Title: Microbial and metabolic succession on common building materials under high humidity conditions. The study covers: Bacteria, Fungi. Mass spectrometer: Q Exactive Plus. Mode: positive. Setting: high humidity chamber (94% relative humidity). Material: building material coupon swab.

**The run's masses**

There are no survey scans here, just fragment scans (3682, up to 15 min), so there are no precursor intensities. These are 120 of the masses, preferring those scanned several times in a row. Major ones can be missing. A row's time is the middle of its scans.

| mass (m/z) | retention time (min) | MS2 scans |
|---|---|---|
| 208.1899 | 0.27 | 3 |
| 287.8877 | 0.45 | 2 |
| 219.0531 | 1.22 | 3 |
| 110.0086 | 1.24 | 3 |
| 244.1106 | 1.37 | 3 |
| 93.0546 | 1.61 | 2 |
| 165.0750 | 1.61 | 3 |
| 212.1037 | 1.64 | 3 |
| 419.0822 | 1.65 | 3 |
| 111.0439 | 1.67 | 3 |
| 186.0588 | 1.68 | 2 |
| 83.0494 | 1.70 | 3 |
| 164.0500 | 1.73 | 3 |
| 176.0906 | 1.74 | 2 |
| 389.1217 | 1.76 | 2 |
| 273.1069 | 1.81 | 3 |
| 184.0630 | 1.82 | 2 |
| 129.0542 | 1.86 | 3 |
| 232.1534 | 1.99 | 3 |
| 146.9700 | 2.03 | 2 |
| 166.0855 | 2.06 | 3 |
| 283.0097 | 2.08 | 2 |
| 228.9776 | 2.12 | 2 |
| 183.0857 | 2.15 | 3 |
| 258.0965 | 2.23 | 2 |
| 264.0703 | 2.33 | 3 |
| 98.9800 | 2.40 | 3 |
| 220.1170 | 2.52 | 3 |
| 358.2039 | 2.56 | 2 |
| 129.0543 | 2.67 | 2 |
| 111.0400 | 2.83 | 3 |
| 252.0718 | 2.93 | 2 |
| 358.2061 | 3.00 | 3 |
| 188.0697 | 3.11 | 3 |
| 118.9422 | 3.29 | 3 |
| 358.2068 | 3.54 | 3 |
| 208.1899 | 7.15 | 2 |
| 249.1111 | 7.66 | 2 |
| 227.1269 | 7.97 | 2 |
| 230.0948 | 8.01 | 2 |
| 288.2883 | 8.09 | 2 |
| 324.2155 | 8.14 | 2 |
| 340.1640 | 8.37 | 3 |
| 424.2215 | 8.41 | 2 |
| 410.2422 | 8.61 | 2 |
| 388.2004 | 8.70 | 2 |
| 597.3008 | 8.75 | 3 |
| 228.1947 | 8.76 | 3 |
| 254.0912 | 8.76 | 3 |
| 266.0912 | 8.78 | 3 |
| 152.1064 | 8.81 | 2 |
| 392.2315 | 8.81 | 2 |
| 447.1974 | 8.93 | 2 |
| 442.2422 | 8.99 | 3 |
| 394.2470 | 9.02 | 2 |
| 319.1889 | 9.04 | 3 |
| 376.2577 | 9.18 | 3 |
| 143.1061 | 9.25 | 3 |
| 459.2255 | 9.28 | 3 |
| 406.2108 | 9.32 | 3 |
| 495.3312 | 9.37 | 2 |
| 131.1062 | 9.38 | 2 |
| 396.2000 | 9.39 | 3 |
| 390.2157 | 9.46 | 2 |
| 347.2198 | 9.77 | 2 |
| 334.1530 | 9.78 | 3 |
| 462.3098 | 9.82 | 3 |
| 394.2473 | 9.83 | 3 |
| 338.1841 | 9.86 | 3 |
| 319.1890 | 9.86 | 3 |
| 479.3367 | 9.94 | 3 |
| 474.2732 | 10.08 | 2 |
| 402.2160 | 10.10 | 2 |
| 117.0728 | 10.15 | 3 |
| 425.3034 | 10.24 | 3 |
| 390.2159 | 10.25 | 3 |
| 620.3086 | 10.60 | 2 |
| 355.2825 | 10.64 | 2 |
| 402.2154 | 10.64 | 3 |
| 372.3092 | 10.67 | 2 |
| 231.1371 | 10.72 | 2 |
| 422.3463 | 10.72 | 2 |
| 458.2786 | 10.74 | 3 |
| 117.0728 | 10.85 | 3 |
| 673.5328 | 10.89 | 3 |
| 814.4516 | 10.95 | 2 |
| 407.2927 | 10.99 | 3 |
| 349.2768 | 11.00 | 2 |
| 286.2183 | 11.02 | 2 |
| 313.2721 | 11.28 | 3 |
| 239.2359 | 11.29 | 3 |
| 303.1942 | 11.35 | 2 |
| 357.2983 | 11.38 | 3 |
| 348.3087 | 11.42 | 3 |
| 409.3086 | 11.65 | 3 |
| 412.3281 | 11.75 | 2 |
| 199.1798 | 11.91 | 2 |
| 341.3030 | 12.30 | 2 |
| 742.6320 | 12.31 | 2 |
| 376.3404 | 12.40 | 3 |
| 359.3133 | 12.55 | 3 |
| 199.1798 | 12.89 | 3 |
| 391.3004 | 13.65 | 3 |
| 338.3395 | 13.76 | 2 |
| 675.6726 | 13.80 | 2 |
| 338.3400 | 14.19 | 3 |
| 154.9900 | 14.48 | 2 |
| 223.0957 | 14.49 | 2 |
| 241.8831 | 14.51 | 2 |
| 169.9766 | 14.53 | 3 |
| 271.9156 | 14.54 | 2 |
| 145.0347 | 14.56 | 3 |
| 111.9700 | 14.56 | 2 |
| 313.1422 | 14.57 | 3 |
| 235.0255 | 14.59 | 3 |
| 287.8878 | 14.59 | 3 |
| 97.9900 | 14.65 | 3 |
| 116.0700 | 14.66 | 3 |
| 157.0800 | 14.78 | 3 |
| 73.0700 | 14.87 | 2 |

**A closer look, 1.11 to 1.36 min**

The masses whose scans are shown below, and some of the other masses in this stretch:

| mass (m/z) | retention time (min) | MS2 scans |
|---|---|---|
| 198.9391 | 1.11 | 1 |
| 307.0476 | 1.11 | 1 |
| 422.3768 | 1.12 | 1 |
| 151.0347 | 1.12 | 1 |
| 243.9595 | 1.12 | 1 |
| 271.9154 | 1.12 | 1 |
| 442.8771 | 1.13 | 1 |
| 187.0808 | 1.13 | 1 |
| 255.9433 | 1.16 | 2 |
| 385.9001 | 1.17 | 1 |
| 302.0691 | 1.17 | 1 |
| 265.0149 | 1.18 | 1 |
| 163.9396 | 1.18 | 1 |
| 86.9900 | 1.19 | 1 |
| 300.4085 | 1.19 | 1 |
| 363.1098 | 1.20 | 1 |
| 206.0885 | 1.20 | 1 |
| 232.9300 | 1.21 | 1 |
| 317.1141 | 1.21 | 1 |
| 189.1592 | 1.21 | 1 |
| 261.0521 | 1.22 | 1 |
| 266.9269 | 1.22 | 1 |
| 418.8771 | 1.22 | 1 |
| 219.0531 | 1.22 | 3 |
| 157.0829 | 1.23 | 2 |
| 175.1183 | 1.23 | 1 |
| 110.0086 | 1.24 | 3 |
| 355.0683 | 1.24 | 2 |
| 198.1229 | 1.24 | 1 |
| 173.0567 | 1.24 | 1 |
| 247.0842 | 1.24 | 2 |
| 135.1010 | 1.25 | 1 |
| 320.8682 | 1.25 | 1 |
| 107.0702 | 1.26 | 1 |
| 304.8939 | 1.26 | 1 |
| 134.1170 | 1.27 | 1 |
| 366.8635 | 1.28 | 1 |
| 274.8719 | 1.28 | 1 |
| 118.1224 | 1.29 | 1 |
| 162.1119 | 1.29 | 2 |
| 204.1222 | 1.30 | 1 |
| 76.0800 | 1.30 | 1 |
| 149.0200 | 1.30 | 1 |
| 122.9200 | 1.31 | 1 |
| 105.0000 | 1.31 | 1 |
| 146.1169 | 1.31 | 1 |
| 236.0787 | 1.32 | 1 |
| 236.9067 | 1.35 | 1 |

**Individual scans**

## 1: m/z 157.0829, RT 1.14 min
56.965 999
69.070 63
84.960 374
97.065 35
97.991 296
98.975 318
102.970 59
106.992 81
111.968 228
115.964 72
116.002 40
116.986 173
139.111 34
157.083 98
Tentative composition C6H14NaO3+. This scan alone may not settle the call. Some main peaks are unassigned, so the spectrum may be mixed.

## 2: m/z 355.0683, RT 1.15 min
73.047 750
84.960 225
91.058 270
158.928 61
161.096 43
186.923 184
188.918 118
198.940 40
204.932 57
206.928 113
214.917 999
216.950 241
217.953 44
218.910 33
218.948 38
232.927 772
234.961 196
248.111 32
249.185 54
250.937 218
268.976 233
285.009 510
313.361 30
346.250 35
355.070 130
Likely inorganic or metal-containing ion. Confidence 0.80.

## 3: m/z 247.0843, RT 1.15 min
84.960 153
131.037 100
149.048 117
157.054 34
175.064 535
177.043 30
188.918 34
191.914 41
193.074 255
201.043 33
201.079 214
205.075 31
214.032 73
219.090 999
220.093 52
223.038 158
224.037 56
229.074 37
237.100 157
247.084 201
Reads as calcium adduct ion (CaC9H19O5+). Confidence 0.56.

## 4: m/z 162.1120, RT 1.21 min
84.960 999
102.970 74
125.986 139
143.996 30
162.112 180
Ion formula C7H16NO3+; adduct and structure open. Some main peaks are unassigned, so the spectrum may be mixed.

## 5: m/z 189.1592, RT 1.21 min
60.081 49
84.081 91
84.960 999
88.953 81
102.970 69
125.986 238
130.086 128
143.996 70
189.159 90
Ion formula C9H21N2O2+; adduct and structure open. Some main peaks are unassigned, so the spectrum may be mixed.

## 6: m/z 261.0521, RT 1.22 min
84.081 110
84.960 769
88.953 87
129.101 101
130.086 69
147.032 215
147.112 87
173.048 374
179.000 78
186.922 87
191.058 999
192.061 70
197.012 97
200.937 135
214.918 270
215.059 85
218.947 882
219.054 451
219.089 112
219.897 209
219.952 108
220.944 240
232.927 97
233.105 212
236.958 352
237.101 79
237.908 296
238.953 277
Reads as iron adduct ion (FeC8H17N2O4+). Confidence 0.70.

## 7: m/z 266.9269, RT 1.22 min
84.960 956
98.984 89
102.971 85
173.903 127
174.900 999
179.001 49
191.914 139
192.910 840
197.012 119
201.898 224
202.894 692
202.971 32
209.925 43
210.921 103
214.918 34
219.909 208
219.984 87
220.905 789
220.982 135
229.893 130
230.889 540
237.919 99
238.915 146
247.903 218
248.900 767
Likely inorganic or metal-containing ion. Confidence 0.80.

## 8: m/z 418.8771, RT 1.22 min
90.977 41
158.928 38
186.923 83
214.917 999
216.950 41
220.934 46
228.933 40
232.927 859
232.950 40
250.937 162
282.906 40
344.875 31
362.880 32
Likely inorganic or metal-containing ion. Confidence 0.80.

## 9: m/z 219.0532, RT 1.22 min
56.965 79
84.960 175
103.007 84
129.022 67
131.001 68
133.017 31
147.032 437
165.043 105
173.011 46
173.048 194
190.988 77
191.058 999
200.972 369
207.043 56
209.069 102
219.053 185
Reads as calcium adduct ion (CaC8H14NO2Na+). Confidence 0.74.

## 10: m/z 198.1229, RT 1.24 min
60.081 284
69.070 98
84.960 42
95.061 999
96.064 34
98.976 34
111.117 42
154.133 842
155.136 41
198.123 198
[M+H]+ of C9H15N3O2, probably Hercynine, C[N+](C)(C)C(Cc1cnc[nH]1)C(=O)[O-]. Confidence 0.75.
Assigned peaks: 198.123: C9H16N3O2+ (precursor) | 154.133: C8H16N3+ loss of CO2 | 111.117: C8H15+ loss of CHN3O2 | 95.061: C5H7N2+ loss of C4H9NO2 | 69.070: C5H9+ loss of C4H7N3O2 | 60.081: C3H10N+ protonated trimethylamine
Candidates for C9H15N3O2 [M+H]+, with the chance of each: 75% Hercynine, C[N+](C)(C)C(Cc1cnc[nH]1)C(=O)[O-] | 25% something else

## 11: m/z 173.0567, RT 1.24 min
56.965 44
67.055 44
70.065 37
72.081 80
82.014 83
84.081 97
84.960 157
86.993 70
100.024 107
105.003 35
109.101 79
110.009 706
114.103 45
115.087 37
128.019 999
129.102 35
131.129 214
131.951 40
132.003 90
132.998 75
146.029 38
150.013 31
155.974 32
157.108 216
Not annotated.

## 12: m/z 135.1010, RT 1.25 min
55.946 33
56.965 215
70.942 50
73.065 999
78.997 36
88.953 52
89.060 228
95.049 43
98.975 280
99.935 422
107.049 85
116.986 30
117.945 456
[M+H]+ of C6H14O3, probably 2-(2-Ethoxyethoxy)ethanol, CCOCCOCCO.

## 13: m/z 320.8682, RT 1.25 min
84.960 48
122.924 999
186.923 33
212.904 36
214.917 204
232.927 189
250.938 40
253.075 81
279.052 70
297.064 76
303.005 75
Likely inorganic or metal-containing ion. Confidence 0.80.

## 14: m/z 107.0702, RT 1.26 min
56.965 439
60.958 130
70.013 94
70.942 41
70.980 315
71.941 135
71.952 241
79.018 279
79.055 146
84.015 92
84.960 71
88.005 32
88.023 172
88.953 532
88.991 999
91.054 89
Tentative composition C4H11O3+. This spectrum alone may not be enough to confirm it. Some main peaks are unassigned, so the spectrum may be mixed.

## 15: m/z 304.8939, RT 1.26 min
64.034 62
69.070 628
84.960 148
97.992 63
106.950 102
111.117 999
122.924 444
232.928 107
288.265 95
Likely inorganic or metal-containing ion. This scan alone may not settle the call. Confidence 0.78.

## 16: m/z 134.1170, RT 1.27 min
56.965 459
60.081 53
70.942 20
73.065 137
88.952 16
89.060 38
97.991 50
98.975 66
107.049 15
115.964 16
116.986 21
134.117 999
Tentative composition C6H16NO2+. This scan alone may not settle the call.

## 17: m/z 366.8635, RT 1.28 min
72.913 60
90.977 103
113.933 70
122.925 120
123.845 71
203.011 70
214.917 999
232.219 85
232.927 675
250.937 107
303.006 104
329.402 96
Likely inorganic or metal-containing ion. Confidence 0.80.

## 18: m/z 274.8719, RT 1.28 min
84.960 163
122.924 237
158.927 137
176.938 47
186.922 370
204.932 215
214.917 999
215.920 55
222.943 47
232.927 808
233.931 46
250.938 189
Likely inorganic or metal-containing ion. Confidence 0.80.

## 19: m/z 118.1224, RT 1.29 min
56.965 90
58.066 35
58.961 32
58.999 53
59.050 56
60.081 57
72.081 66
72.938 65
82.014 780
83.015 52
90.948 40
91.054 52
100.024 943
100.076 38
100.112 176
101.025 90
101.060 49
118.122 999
Ion formula C6H16NO+; adduct and structure open. Some main peaks are unassigned, so the spectrum may be mixed.

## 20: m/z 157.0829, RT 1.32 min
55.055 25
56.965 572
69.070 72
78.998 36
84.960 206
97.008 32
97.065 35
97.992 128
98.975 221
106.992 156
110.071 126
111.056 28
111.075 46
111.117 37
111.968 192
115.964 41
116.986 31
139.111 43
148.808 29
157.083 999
Tentative composition C6H14NaO3+. This scan alone may not settle the call. Some main peaks are unassigned, so the spectrum may be mixed.

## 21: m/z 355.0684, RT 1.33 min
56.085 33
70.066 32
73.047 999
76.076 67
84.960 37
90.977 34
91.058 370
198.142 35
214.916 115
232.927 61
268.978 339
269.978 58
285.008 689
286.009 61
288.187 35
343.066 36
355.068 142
Likely siloxane background ion. Confidence 0.95.

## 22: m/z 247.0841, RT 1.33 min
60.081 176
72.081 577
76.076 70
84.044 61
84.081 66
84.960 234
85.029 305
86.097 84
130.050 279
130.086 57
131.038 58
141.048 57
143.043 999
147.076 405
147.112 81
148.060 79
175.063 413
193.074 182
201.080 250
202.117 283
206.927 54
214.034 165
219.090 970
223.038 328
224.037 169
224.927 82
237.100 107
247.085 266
Neutral losses: CO to 219.090, CH2O2 to 201.080. Fragments with one fitting formula: 147.112 C6H15N2O2+, 130.086 C6H12NO2+, 130.050 C5H8NO3+, 86.097 C5H12N+, 85.029 C4H5O2+, 84.081 C5H10N+, 84.044 C4H6NO+, 76.076 C3H10NO+, 72.081 C4H10N+, 60.081 C3H10N+. Commonly read as 85.029 (the acylcarnitine marker), though other structures fit.

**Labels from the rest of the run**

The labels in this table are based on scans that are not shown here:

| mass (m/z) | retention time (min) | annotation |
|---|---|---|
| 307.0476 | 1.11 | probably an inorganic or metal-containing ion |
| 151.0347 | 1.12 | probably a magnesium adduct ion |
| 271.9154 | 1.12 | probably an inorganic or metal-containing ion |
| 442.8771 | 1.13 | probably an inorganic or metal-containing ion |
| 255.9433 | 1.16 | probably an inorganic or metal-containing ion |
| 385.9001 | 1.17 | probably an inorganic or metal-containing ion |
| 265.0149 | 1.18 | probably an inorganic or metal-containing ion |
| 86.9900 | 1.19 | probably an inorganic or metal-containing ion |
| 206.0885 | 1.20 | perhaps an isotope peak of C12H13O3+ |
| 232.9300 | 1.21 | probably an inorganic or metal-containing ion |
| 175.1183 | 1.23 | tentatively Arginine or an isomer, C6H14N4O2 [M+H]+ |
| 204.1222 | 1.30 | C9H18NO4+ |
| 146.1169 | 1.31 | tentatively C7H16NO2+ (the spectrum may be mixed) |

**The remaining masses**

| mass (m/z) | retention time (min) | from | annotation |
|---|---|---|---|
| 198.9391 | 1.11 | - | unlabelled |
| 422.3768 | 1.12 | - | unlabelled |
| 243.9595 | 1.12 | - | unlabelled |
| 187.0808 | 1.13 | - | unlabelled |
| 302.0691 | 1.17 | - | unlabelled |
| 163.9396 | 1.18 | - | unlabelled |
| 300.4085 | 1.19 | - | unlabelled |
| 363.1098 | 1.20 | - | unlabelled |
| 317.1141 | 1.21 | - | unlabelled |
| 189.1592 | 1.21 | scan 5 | probably C9H21N2O2+ (the spectrum may be mixed) |
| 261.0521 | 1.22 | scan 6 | probably an iron adduct ion |
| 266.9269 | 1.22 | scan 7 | probably an inorganic or metal-containing ion |
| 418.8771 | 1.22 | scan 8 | probably an inorganic or metal-containing ion |
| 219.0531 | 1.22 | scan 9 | probably a calcium adduct ion |
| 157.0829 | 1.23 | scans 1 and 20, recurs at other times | tentatively C6H14NaO3+ (the spectrum may be mixed) (perhaps background, or a peak's tail) |
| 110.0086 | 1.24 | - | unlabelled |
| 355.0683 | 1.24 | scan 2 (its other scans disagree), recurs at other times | probably an inorganic or metal-containing ion (perhaps background, or a peak's tail) |
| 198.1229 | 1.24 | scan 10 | likely Hercynine, C9H15N3O2 [M+H]+ |
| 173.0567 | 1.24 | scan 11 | unlabelled |
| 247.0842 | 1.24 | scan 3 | probably a calcium adduct ion |
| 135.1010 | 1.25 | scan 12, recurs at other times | likely 2-(2-Ethoxyethoxy)ethanol, C6H14O3 [M+H]+, usually a lab contaminant (perhaps background, or a peak's tail) |
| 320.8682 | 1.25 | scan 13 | probably an inorganic or metal-containing ion |
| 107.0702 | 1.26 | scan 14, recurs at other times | tentatively C4H11O3+ (the spectrum may be mixed) (perhaps background, or a peak's tail) |
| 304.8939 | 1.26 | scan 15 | probably an inorganic or metal-containing ion |
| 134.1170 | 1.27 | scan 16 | tentatively C6H16NO2+ |
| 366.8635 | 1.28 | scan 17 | probably an inorganic or metal-containing ion |
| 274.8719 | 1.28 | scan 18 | probably an inorganic or metal-containing ion |
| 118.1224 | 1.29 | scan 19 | probably C6H16NO+ (the spectrum may be mixed) |
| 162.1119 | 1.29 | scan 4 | probably C7H16NO3+ (the spectrum may be mixed) |
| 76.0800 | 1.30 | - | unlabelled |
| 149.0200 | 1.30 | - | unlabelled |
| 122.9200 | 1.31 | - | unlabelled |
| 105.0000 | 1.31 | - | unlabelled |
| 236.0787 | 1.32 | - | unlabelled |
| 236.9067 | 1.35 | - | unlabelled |